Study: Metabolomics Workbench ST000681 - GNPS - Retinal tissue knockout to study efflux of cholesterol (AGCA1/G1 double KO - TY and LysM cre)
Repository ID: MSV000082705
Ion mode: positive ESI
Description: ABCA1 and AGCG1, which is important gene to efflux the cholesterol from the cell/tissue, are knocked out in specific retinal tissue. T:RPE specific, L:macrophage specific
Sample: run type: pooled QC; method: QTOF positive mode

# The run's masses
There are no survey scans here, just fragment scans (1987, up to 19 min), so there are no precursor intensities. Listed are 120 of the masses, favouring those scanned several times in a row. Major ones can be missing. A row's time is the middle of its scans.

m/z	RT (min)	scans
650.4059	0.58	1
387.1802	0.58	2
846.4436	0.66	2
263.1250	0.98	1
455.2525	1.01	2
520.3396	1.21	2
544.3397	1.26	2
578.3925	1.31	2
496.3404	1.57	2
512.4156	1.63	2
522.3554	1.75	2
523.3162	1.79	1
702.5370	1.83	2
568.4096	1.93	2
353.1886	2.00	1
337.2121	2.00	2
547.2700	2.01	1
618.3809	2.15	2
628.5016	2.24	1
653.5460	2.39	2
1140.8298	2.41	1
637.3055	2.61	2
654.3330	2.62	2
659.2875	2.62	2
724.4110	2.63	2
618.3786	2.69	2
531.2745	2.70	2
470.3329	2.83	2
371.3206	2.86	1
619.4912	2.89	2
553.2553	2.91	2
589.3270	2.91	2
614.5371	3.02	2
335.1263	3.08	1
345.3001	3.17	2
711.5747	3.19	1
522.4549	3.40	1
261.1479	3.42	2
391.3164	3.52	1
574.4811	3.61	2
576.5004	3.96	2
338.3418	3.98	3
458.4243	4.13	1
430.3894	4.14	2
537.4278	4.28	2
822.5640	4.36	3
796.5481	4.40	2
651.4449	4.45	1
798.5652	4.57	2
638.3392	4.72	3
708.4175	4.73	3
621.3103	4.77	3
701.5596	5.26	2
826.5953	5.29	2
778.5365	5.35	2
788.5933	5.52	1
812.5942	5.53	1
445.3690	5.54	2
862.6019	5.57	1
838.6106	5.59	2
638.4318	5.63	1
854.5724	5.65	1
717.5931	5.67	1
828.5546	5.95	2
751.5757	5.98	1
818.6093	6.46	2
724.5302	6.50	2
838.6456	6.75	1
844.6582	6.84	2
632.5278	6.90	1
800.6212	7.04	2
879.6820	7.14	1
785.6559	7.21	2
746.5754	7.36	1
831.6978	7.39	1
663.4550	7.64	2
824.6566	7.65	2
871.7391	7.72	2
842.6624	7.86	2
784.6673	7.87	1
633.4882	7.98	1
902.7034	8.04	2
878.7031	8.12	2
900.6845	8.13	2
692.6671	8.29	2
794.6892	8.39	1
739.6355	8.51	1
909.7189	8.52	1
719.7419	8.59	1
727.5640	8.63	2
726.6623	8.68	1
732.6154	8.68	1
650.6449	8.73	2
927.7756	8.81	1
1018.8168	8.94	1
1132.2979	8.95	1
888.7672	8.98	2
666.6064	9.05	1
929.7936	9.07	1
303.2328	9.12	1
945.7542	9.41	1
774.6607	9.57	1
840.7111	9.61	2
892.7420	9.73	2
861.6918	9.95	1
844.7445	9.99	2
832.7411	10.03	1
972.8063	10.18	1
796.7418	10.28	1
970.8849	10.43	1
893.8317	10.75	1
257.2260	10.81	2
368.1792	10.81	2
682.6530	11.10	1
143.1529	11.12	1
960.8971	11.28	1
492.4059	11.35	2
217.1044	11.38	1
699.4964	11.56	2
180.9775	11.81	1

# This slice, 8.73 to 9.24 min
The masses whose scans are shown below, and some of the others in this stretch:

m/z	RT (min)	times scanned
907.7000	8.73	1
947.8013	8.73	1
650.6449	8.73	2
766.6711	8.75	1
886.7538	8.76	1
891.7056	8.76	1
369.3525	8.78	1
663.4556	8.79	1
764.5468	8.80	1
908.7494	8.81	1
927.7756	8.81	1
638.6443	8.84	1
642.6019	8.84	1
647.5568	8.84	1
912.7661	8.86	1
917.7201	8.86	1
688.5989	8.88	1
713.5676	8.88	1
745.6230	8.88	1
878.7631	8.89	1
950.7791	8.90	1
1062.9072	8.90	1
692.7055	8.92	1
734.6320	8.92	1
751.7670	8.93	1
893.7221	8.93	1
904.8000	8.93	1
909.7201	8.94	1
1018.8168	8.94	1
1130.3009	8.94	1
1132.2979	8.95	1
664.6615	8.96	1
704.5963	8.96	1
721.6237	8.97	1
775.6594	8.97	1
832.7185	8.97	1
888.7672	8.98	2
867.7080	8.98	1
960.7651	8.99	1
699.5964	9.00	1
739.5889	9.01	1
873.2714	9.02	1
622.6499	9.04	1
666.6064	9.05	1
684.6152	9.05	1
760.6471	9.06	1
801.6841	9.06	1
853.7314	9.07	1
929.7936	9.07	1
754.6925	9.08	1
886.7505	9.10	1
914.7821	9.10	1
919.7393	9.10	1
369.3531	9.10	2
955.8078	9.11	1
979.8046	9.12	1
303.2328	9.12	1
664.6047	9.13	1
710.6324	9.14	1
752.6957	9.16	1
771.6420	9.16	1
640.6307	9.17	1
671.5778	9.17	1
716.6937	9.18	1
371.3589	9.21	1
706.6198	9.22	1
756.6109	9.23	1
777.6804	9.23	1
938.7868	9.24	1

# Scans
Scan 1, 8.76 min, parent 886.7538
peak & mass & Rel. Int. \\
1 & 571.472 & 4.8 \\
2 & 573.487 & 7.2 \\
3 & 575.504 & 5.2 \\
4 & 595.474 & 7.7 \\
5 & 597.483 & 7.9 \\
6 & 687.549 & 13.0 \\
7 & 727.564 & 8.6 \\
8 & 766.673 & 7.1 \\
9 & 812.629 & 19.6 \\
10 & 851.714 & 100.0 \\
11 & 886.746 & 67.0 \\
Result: Tentative composition C55H100NO7+.
Annotated peaks:
- m/z 571.472 C37H63O4+
- m/z 573.487 C37H65O4+
- m/z 575.504 C37H67O4+
- m/z 597.483 C39H65O4+
- m/z 687.549 C43H75O6+
- m/z 766.673 C50H88NO4+
- m/z 851.714 C55H95O6+ (loss of H2O + NH3)
- m/z 886.746 C55H100NO7+ (precursor)

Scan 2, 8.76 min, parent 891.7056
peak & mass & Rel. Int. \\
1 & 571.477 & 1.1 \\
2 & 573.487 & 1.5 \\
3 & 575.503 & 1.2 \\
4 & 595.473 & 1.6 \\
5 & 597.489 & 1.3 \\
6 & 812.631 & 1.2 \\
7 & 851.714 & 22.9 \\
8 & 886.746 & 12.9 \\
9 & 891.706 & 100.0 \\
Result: Tentative composition C55H96NaO7+.

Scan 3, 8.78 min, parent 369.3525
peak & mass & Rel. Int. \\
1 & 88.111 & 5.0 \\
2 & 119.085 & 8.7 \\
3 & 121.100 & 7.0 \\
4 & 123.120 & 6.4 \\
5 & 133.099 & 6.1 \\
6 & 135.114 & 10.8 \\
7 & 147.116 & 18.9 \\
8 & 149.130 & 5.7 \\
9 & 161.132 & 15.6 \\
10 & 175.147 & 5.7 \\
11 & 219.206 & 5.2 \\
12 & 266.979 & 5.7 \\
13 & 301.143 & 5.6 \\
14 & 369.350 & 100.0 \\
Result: The ion is C27H45+.

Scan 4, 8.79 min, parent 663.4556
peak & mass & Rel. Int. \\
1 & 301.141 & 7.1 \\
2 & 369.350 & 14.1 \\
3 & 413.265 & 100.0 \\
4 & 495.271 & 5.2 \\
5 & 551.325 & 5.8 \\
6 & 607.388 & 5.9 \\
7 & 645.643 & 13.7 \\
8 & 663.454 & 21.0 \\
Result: C42H64O4P+; most likely C42H63O4P as [M+H]+. No structure assigned.

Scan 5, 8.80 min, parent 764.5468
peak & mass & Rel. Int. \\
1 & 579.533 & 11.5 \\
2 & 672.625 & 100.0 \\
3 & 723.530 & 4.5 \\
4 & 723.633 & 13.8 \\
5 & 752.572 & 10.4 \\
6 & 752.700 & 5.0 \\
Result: Tentative composition C40H79NO10P+. Some main peaks are unassigned, so the spectrum may be mixed.

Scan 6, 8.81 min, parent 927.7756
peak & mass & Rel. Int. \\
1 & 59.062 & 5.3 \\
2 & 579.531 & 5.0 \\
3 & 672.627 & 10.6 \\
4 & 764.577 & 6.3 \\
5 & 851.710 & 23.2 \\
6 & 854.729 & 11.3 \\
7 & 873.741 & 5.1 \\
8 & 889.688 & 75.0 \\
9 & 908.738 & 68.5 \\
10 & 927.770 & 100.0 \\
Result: The ion is C57H103N2O7+. Another ion of the same compound would help confirm this.

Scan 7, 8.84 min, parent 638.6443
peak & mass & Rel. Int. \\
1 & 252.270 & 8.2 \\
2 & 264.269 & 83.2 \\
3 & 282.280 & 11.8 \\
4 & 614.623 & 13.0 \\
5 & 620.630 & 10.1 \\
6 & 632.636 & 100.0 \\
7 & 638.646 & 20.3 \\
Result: The ion is C41H84NO3+.

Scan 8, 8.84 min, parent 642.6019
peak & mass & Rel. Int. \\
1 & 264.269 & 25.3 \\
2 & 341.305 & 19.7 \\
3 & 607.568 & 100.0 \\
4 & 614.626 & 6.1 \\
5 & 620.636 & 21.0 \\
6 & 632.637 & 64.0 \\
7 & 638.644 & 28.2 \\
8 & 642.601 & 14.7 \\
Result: The ion is C39H80NO5+. Estimated probability 1.00.
Annotated peaks:
- m/z 264.269 C18H34N+
- m/z 341.305 C21H41O3+
- m/z 607.568 C39H75O4+ (loss of H2O + NH3)
- m/z 642.601 C39H80NO5+ (precursor)

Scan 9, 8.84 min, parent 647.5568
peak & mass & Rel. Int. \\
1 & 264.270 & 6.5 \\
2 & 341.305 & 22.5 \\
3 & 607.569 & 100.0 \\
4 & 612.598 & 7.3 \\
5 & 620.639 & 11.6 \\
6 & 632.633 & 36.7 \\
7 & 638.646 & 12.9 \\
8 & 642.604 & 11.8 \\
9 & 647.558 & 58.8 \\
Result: Tentative composition C39H76NaO5+.
Annotated peaks:
- m/z 341.305 C21H41O3+
- m/z 607.569 C39H75O4+ (loss of HNaO)
- m/z 647.558 C39H76NaO5+ (precursor)

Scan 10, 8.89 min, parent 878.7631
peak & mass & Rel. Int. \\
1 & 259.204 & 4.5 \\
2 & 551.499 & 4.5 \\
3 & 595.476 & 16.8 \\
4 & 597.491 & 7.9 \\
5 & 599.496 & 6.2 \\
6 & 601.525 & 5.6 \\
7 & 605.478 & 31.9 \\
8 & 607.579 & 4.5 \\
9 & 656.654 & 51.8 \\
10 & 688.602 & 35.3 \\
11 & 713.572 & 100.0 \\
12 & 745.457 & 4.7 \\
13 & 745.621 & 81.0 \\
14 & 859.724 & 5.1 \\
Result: Tentative composition C57H100NO5+.

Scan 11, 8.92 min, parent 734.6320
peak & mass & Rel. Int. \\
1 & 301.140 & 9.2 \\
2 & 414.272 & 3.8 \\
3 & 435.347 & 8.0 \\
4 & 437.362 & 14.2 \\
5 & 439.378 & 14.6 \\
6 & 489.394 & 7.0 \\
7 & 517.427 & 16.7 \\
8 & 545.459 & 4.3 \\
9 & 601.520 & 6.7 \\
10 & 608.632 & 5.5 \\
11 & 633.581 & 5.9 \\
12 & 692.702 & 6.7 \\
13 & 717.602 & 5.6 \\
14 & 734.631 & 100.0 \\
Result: The ion is C45H84NO6+. Estimated probability 1.00. Likely class: Glycerolipids.
Annotated peaks:
- m/z 435.347 C27H47O4+
- m/z 437.362 C27H49O4+
- m/z 439.378 C27H51O4+
- m/z 489.394 C31H53O4+
- m/z 517.427 C33H57O4+
- m/z 545.459 C35H61O4+
- m/z 601.520 C39H69O4+
- m/z 633.581 C41H77O4+
- m/z 717.602 C45H81O6+ (loss of NH3)
- m/z 734.631 C45H84NO6+ (precursor)

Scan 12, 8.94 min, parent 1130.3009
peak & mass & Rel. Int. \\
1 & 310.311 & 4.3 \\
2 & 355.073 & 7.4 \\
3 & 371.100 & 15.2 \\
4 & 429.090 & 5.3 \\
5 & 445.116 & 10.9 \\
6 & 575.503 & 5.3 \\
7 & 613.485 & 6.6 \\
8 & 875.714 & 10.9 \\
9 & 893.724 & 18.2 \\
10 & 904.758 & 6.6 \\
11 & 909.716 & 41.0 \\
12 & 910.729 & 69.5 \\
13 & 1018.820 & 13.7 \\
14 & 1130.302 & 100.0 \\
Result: Likely siloxane background ion. This scan alone may not settle the call. Estimated probability 0.93.

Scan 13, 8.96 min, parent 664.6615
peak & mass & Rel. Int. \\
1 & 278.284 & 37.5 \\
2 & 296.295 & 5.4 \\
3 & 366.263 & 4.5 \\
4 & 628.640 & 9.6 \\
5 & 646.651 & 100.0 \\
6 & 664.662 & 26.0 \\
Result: The ion is C43H86NO3+. Estimated probability 1.00. Likely class: Sphingolipids.
Annotated peaks:
- m/z 278.284 C19H36N+
- m/z 296.295 C19H38NO+
- m/z 628.640 C43H82NO+ (loss of 2 H2O)
- m/z 646.651 C43H84NO2+ (loss of H2O)
- m/z 664.662 C43H86NO3+ (precursor)

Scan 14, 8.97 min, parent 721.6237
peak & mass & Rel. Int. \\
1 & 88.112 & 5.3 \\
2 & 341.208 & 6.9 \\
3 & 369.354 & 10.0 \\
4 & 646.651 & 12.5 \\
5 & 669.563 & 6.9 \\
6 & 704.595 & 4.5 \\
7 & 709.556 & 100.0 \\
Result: Tentative composition C47H81N2O3+. Another ion of the same compound would help confirm this. Some main peaks are unassigned, so the spectrum may be mixed.

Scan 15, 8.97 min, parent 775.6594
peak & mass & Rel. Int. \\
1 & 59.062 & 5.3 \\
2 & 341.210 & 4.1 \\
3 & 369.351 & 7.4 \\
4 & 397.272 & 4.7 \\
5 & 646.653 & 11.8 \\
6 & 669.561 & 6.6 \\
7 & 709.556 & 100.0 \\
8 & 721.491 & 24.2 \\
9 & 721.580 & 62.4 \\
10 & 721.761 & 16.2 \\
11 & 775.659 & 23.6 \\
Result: The ion is C47H87N2O6+. Another ion of the same compound would help confirm this. Some main peaks are unassigned, so the spectrum may be mixed.

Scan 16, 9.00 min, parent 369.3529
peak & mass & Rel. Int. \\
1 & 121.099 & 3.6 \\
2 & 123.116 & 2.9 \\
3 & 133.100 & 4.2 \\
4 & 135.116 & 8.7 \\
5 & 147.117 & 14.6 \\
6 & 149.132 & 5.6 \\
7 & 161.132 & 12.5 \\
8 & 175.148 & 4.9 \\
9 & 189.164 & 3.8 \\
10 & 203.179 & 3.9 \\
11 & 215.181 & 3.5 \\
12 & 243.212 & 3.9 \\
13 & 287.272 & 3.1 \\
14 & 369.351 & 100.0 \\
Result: The ion is C27H45+. Possibly formed in the source. Estimated probability 1.00.
Annotated peaks:
- m/z 123.116 C9H15+
- m/z 133.100 C10H13+
- m/z 135.116 C10H15+
- m/z 147.117 C11H15+
- m/z 149.132 C11H17+
- m/z 161.132 C12H17+
- m/z 175.148 C13H19+
- m/z 189.164 C14H21+
- m/z 203.179 C15H23+
- m/z 243.212 C18H27+
- m/z 287.272 C21H35+ (loss of C6H10)
- m/z 369.351 C27H45+ (precursor)

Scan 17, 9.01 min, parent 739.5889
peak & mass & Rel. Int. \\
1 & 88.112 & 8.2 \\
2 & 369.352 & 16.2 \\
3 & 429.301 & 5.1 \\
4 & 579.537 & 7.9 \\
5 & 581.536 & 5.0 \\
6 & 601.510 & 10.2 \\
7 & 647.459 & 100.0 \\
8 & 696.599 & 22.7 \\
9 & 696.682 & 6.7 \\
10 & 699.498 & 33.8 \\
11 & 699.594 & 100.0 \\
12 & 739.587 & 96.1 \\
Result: The ion is C45H80NaO6+. Another ion of the same compound would help confirm this.

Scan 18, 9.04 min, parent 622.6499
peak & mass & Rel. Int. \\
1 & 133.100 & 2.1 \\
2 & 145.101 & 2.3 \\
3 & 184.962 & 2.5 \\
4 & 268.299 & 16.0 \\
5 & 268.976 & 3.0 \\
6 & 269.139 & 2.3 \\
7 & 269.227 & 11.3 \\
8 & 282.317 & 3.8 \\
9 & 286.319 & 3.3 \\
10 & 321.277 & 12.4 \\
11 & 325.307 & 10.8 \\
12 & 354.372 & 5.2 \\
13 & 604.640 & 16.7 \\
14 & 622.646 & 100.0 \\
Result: Tentative composition C41H84NO2+. Estimated probability 0.55.
Annotated peaks:
- m/z 133.100 C10H13+
- m/z 268.299 C18H38N+
- m/z 282.317 C19H40N+
- m/z 325.307 C21H41O2+
- m/z 354.372 C23H48NO+
- m/z 604.640 C41H82NO+ (loss of H2O)
- m/z 622.646 C41H84NO2+ (precursor)

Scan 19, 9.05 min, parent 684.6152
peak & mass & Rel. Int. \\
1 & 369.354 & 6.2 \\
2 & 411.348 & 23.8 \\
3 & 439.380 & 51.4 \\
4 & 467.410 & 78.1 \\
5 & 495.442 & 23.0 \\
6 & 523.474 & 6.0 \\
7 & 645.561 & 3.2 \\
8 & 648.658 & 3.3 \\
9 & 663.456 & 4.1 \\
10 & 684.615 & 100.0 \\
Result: Lipid: TG 38:0 (C41H78O6, [M+NH4]+).
Annotated peaks:
- m/z 369.354 C27H45+
- m/z 411.348 C25H47O4+
- m/z 439.380 C27H51O4+
- m/z 467.410 C29H55O4+
- m/z 495.442 C31H59O4+
- m/z 523.474 C33H63O4+
- m/z 684.615 C41H82NO6+ (precursor)

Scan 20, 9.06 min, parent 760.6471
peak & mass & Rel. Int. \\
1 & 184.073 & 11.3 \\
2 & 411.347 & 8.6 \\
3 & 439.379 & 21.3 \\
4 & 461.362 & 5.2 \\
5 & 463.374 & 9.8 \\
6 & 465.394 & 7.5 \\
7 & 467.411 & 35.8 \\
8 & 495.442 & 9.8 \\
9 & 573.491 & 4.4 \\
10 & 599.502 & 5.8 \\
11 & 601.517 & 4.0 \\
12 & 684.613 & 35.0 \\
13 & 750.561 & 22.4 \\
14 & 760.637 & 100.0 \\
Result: Level 4: C47H86NO6+.
Annotated peaks:
- m/z 411.347 C25H47O4+
- m/z 439.379 C27H51O4+
- m/z 461.362 C29H49O4+
- m/z 463.374 C29H51O4+
- m/z 465.394 C29H53O4+
- m/z 495.442 C31H59O4+
- m/z 573.491 C37H65O4+
- m/z 599.502 C39H67O4+
- m/z 601.517 C39H69O4+
- m/z 684.613 C41H82NO6+ (loss of C6H4)
- m/z 760.637 C47H86NO6+ (precursor)

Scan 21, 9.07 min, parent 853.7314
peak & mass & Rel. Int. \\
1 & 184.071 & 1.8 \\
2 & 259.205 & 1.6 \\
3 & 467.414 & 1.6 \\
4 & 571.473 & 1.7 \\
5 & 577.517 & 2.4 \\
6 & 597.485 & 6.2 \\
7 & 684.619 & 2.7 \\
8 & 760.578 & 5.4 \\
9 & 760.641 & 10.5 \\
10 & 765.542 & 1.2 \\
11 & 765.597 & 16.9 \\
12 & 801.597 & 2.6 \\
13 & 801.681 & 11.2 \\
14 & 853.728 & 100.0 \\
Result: Tentative composition C55H97O6+.

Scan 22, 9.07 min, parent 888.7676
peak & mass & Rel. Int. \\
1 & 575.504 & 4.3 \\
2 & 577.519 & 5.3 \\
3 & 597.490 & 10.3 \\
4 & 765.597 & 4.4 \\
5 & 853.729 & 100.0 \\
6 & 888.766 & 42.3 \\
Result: C55H102NO7+; most likely C55H98O7 as [M+NH4]+. No structure assigned. Estimated probability 0.97. Likely class: Glycerolipids.
Annotated peaks:
- m/z 575.504 C37H67O4+
- m/z 577.519 C37H69O4+
- m/z 853.729 C55H97O6+ (loss of H2O + NH3)
- m/z 888.766 C55H102NO7+ (precursor)

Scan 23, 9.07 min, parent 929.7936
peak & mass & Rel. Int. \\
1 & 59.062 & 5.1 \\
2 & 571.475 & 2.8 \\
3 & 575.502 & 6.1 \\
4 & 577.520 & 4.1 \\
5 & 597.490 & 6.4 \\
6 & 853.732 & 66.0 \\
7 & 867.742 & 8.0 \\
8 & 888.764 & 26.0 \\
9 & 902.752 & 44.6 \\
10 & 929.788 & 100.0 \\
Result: Tentative composition C57H105N2O7+. Another ion of the same compound would help confirm this. Estimated probability 0.64.
Annotated peaks:
- m/z 571.475 C37H63O4+
- m/z 577.520 C37H69O4+
- m/z 597.490 C39H65O4+
- m/z 867.742 C56H99O6+ (loss of CH6N2O)
- m/z 888.764 C55H102NO7+ (loss of C2H3N)
- m/z 929.788 C57H105N2O7+ (precursor)

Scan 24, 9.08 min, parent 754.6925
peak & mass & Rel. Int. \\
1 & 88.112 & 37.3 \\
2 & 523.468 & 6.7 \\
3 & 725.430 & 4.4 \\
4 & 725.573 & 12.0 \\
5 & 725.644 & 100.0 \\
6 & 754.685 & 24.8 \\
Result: The ion is C46H92NO6+. This scan alone may not settle the call. Some main peaks are unassigned, so the spectrum may be mixed.

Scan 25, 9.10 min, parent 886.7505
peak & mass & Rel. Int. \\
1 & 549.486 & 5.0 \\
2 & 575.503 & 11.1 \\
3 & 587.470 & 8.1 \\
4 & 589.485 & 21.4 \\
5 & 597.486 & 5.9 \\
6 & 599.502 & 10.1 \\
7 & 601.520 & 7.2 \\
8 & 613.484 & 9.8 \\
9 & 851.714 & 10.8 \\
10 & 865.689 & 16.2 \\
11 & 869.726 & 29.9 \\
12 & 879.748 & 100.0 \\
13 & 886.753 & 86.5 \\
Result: The ion is C55H100NO7+.

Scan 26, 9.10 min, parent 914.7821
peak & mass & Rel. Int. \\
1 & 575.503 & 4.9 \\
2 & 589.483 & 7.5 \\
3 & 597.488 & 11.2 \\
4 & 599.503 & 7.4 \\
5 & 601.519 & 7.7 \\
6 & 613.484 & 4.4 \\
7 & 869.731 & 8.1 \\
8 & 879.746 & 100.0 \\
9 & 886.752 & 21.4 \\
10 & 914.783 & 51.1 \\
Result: Tentative composition C57H104NO7+. Estimated probability 0.64.
Annotated peaks:
- m/z 575.503 C37H67O4+
- m/z 589.483 C37H65O5+
- m/z 597.488 C39H65O4+
- m/z 599.503 C39H67O4+
- m/z 601.519 C39H69O4+
- m/z 613.484 C39H65O5+
- m/z 879.746 C57H99O6+ (loss of H2O + NH3)
- m/z 886.752 C55H100NO7+ (loss of C2H4)
- m/z 914.783 C57H104NO7+ (precursor)

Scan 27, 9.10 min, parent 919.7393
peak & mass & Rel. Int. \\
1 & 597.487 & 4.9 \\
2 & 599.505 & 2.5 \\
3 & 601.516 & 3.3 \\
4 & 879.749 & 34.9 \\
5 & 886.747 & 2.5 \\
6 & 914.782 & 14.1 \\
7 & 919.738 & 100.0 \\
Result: Tentative composition C57H100NaO7+.
Annotated peaks:
- m/z 599.505 C39H67O4+
- m/z 879.749 C57H99O6+ (loss of HNaO)
- m/z 919.738 C57H100NaO7+ (precursor)

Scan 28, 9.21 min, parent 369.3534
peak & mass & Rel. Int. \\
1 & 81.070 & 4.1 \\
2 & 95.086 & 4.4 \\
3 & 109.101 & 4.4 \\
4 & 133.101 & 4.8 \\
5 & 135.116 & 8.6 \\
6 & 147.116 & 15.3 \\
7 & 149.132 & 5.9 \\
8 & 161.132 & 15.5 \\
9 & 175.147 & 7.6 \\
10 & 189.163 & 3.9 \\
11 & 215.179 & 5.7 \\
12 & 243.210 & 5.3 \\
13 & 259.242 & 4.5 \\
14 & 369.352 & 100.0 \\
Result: The ion is C27H45+. Possibly formed in the source. Estimated probability 1.00.
Annotated peaks:
- m/z 81.070 C6H9+
- m/z 95.086 C7H11+
- m/z 109.101 C8H13+
- m/z 133.101 C10H13+
- m/z 135.116 C10H15+
- m/z 147.116 C11H15+
- m/z 149.132 C11H17+
- m/z 161.132 C12H17+
- m/z 175.147 C13H19+
- m/z 189.163 C14H21+
- m/z 215.179 C16H23+
- m/z 243.210 C18H27+
- m/z 259.242 C19H31+
- m/z 369.352 C27H45+ (precursor)

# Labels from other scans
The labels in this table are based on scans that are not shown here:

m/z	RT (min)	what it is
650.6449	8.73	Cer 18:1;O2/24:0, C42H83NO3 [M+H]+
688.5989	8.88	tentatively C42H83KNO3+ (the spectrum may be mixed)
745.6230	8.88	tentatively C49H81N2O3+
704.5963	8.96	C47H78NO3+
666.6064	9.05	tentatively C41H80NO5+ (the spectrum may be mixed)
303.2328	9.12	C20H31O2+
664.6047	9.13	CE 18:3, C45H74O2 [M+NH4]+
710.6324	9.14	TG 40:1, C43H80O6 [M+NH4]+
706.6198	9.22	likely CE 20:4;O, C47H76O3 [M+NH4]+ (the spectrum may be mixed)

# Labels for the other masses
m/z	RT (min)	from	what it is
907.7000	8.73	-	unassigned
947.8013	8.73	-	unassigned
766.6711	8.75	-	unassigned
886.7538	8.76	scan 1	tentatively C55H100NO7+
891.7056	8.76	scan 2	tentatively C55H96NaO7+
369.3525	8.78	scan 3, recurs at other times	probably C27H45+ (perhaps background, or a peak's tail)
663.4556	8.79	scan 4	probably C42H63O4P [M+H]+
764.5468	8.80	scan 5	tentatively C40H79NO10P+ (the spectrum may be mixed)
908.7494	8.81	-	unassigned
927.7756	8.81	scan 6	probably C57H103N2O7+
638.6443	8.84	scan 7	probably C41H84NO3+
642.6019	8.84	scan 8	C39H80NO5+
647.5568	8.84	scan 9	tentatively C39H76NaO5+
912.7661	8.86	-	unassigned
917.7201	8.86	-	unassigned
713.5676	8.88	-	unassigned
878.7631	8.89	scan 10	tentatively C57H100NO5+
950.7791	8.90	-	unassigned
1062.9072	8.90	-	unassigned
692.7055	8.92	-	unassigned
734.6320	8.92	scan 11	C45H84NO6+
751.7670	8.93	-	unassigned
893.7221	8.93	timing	probably [M+Na]+ of the molecule that gives 888.7672 (C55H98O7)
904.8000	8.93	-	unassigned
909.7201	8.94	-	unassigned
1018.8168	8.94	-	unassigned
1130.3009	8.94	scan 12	probably a siloxane background ion
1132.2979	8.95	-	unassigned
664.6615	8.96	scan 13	C43H86NO3+
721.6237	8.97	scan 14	tentatively C47H81N2O3+ (the spectrum may be mixed)
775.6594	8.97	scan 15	probably C47H87N2O6+ (the spectrum may be mixed)
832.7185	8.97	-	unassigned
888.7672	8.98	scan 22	probably C55H98O7 [M+NH4]+
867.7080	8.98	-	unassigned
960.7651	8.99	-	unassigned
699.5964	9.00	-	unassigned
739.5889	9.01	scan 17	probably C45H80NaO6+
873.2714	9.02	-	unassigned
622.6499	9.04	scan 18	tentatively C41H84NO2+
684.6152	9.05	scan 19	TG 38:0, C41H78O6 [M+NH4]+
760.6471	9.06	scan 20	C47H86NO6+
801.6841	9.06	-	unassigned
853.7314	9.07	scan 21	tentatively C55H97O6+
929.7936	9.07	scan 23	tentatively C57H105N2O7+
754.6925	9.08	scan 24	probably C46H92NO6+ (the spectrum may be mixed)
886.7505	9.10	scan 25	probably C55H100NO7+
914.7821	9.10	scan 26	tentatively C57H104NO7+
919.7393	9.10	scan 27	tentatively C57H100NaO7+
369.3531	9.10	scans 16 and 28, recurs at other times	C27H45+ (perhaps background, or a peak's tail)
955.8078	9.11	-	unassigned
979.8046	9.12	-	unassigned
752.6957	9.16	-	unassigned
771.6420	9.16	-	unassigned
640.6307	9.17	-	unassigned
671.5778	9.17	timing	probably [M+H-H2O]+ of the molecule that gives 706.6198 (likely CE 20:4;O)
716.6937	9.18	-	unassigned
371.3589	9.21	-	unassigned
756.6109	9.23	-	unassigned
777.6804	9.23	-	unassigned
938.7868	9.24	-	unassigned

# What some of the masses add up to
- At 8.98 min, 2 masses probably come from one molecule, C55H98O7: 888.7672 [M+NH4]+ and 893.7221 [M+Na]+.
- At 9.22 min, 2 masses probably come from one molecule, likely CE 20:4;O (C47H76O3): 706.6198 [M+NH4]+ and 671.5778 [M+H-H2O]+.